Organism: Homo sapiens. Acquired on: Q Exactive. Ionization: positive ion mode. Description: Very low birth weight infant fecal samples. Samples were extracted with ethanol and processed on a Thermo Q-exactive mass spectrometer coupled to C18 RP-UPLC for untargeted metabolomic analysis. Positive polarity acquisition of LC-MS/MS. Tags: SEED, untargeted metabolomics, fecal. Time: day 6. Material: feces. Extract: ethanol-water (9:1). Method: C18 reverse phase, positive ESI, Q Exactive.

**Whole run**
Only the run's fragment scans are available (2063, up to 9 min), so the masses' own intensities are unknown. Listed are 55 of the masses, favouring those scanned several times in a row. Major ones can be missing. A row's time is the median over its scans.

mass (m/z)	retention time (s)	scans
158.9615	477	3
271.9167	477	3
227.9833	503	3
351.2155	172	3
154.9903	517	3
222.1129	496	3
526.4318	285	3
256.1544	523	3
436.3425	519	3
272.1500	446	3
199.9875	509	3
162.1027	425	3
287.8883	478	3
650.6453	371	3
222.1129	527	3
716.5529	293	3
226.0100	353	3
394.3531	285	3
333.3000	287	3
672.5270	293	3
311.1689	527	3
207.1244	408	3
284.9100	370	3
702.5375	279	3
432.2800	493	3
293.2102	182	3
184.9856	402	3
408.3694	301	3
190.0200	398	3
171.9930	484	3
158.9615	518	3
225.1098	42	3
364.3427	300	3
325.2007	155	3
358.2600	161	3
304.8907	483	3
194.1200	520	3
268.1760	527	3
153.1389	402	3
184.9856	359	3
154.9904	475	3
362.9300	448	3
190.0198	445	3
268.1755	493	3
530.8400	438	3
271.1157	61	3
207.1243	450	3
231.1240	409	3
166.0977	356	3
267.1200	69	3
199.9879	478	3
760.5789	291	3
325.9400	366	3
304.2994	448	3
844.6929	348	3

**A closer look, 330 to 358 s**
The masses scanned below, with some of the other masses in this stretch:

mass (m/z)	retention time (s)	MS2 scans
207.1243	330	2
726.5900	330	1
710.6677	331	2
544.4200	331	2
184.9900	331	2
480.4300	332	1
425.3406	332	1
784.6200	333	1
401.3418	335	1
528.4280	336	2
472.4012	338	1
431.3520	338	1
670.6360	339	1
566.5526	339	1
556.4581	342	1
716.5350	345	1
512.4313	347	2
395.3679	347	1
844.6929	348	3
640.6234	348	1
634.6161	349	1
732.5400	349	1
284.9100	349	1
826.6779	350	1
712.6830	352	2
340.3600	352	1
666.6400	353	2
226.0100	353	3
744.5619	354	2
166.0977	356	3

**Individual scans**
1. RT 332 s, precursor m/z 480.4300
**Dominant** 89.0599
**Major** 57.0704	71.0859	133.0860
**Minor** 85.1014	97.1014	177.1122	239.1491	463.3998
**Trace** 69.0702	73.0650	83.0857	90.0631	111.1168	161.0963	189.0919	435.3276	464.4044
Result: Ion C26H58NO6+, likely [M+NH4]+ of C26H54O6; structure open. (p = 0.99). Likely class: Organooxygen compounds.
Peak formulas, by exact mass:
- 463.3998 C26H55O6+ loss of NH3
- 239.1491 C10H23O6+
- 97.1014 C7H13+
- 85.1014 C6H13+
- 83.0857 C6H11+
- 73.0650 C4H9O+
- 71.0859 C5H11+
- 69.0702 C5H9+
- 57.0704 C4H9+
Candidates for C26H54O6 [M+NH4]+, with the chance of each:
- 2-[2-[2-[2-(2-hexadecoxyethoxy)ethoxy]ethoxy]ethoxy]ethanol, CCCCCCCCCCCCCCCCOCCOCCOCCOCCOCCO: 48%
- none of these: 52%

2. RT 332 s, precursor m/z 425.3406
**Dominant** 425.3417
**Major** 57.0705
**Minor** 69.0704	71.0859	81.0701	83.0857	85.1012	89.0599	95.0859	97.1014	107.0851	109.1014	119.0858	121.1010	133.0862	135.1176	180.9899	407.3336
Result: Best ion formula, uncertain: C29H45O2+. (p = 0.56).
Peak formulas, by exact mass:
- 425.3417 C29H45O2+ (precursor)
- 407.3336 C29H43O+ loss of H2O
- 135.1176 C10H15+
- 121.1010 C9H13+
- 119.0858 C9H11+
- 109.1014 C8H13+
- 107.0851 C8H11+
- 97.1014 C7H13+
- 95.0859 C7H11+
- 85.1012 C6H13+
- 83.0857 C6H11+
- 81.0701 C6H9+
- 71.0859 C5H11+
- 69.0704 C5H9+
- 57.0705 C4H9+

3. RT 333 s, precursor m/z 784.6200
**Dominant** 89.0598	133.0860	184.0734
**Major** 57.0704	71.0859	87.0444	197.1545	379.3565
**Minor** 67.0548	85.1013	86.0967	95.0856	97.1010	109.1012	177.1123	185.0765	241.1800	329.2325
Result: The ion is best explained as C45H87NO7P+.
Peak formulas, by exact mass:
- 379.3565 C25H47O2+
- 241.1800 C14H25O3+
- 197.1545 C12H21O2+
- 184.0734 C5H15NO4P+
- 109.1012 C8H13+
- 97.1010 C7H13+
- 95.0856 C7H11+
- 87.0444 C4H7O2+
- 86.0967 C5H12N+
- 85.1013 C6H13+
- 71.0859 C5H11+
- 67.0548 C5H7+
- 57.0704 C4H9+

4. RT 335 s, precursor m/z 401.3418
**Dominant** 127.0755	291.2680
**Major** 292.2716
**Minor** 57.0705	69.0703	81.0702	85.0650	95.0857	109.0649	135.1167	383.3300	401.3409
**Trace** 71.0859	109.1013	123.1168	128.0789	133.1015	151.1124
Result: Best ion formula, uncertain: C27H45O2+. (p = 0.64).
Peak formulas, by exact mass:
- 401.3409 C27H45O2+ (precursor)
- 383.3300 C27H43O+ loss of H2O
- 291.2680 C20H35O+
- 151.1124 C10H15O+
- 135.1167 C10H15+
- 127.0755 C7H11O2+
- 109.1013 C8H13+
- 109.0649 C7H9O+
- 95.0857 C7H11+
- 85.0650 C5H9O+
- 81.0702 C6H9+
- 69.0703 C5H9+
- 57.0705 C4H9+

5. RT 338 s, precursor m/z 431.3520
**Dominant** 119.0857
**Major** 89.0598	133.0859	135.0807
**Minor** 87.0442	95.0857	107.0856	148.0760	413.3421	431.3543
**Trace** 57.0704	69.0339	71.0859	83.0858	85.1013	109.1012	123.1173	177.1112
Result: Ion formula C28H47O3+; adduct and structure open. (p = 0.99).
Peak formulas, by exact mass:
- 431.3543 C28H47O3+ (precursor)
- 413.3421 C28H45O2+ loss of H2O
- 135.0807 C9H11O+
- 119.0857 C9H11+
- 107.0856 C8H11+
- 95.0857 C7H11+
- 87.0442 C4H7O2+
- 85.1013 C6H13+
- 83.0858 C6H11+
- 71.0859 C5H11+
- 57.0704 C4H9+

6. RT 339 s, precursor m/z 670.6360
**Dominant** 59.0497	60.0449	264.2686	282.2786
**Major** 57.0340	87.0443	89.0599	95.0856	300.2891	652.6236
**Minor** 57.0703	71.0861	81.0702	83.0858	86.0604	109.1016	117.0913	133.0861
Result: Ion C41H84NO5+, likely [M+H]+ of C41H83NO5; structure open. (p = 0.97).
Peak formulas, by exact mass:
- 652.6236 C41H82NO4+ loss of H2O
- 300.2891 C18H38NO2+
- 282.2786 C18H36NO+
- 264.2686 C18H34N+
- 117.0913 C6H13O2+
- 109.1016 C8H13+
- 95.0856 C7H11+
- 87.0443 C4H7O2+
- 86.0604 C4H8NO+
- 83.0858 C6H11+
- 81.0702 C6H9+
- 71.0861 C5H11+
- 60.0449 C2H6NO+
- 59.0497 C3H7O+
- 57.0703 C4H9+
- 57.0340 C3H5O+

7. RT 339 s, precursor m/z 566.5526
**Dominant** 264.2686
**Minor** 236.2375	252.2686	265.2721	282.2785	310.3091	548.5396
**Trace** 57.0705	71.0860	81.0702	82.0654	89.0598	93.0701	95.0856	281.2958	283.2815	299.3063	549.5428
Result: [M+H]+ of Cer 18:1;O2/18:0, C36H71NO3 (rule-based lipid annotation). Double-bond positions are not determined.
Peak formulas, by exact mass:
- 548.5396 C36H70NO2+ loss of H2O
- 310.3091 C20H40NO+
- 282.2785 C18H36NO+
- 264.2686 C18H34N+
- 252.2686 C17H34N+
- 236.2375 C16H30N+

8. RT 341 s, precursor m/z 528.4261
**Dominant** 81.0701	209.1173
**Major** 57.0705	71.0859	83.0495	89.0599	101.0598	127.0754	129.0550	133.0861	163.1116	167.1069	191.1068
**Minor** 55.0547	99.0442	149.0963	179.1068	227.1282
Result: Ion C30H58NO6+, likely [M+NH4]+ of C30H54O6; structure open. (p = 0.93).
Peak formulas, by exact mass:
- 227.1282 C12H19O4+
- 209.1173 C12H17O3+
- 191.1068 C12H15O2+
- 179.1068 C11H15O2+
- 167.1069 C10H15O2+
- 163.1116 C11H15O+
- 149.0963 C10H13O+
- 129.0550 C6H9O3+
- 127.0754 C7H11O2+
- 101.0598 C5H9O2+
- 99.0442 C5H7O2+
- 83.0495 C5H7O+
- 81.0701 C6H9+
- 71.0859 C5H11+
- 57.0705 C4H9+
- 55.0547 C4H7+

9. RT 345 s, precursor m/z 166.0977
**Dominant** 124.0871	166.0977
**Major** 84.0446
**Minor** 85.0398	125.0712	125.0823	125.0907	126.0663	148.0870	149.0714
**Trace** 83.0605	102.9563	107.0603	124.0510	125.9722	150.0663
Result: Ion C8H12N3O+, likely [M+H]+ of C8H11N3O; structure open. (p = 0.87).
Peak formulas, by exact mass:
- 166.0977 C8H12N3O+ (precursor)
- 149.0714 C8H9N2O+ loss of NH3
- 148.0870 C8H10N3+ loss of H2O
- 126.0663 C5H8N3O+ loss of C3H4
- 125.0712 C6H9N2O+ loss of C2H3N
- 124.0871 C6H10N3+ loss of C2H2O
- 85.0398 C3H5N2O+ loss of C5H7N
- 84.0446 C4H6NO+ loss of C4H6N2
- 83.0605 C4H7N2+ loss of C4H5NO
Candidates for C8H11N3O [M+H]+, with the chance of each:
- N-(2,5-dimethylpyrimidin-4-yl)acetamide, CC(=O)Nc1nc(C)ncc1C (in silico): 9%
- CC(=O)Nc1cnc(C)nc1C (in silico): 4%
- CC(=O)Nc1nc(C)cnc1C (in silico): 4%
- none of these: 83%

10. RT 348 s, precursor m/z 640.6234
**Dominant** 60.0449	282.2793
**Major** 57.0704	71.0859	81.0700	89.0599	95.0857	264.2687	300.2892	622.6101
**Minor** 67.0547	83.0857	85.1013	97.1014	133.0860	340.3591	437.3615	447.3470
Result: Ion C40H82NO4+, likely [M+H]+ of C40H81NO4; structure open. (p = 0.97). Likely class: Sphingolipids.
Peak formulas, by exact mass:
- 622.6101 C40H80NO3+ loss of H2O
- 340.3591 C22H46NO+
- 300.2892 C18H38NO2+
- 282.2793 C18H36NO+
- 264.2687 C18H34N+
- 97.1014 C7H13+
- 95.0857 C7H11+
- 85.1013 C6H13+
- 83.0857 C6H11+
- 81.0700 C6H9+
- 71.0859 C5H11+
- 67.0547 C5H7+
- 60.0449 C2H6NO+
- 57.0704 C4H9+

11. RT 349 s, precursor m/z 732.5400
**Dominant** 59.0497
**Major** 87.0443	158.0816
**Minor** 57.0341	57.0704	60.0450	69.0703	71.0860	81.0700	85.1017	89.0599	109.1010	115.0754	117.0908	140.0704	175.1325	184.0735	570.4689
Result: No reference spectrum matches. Ranked ion formulas (unconfirmed): C43H74NO8+ 0.41. By mass alone: 158.0816 C7H12NO3+, 109.1010 C8H13+, 89.0599 C4H9O2+, 87.0443 C4H7O2+, 85.1017 C6H13+, 81.0700 C6H9+, 71.0860 C5H11+, 69.0703 C5H9+, 60.0450 C2H6NO+, 59.0497 C3H7O+, 57.0704 C4H9+, 57.0341 C3H5O+.

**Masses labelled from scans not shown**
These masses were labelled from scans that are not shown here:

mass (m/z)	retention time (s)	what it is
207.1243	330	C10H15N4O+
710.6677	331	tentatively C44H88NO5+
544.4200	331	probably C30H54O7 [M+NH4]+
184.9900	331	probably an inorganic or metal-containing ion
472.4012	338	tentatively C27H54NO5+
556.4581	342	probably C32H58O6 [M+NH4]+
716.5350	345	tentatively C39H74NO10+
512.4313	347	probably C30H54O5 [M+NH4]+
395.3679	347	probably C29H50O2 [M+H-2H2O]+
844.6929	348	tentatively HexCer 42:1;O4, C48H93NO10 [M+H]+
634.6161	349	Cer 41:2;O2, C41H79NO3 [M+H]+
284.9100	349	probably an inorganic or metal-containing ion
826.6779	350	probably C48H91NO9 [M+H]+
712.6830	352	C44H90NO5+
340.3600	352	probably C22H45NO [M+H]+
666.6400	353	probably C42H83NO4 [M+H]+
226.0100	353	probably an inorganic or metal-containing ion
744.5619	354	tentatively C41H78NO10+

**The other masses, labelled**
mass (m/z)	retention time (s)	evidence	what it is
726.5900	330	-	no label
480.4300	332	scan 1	probably C26H54O6 [M+NH4]+
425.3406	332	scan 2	tentatively C29H45O2+
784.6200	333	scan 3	C45H87NO7P+
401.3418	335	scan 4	tentatively C27H45O2+
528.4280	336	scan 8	probably C30H54O6 [M+NH4]+
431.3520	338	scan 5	C28H47O3+
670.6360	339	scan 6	probably C41H83NO5 [M+H]+
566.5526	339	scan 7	Cer 18:1;O2/18:0, C36H71NO3 [M+H]+
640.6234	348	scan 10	probably C40H81NO4 [M+H]+
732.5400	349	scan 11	no label
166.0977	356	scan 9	probably C8H11N3O [M+H]+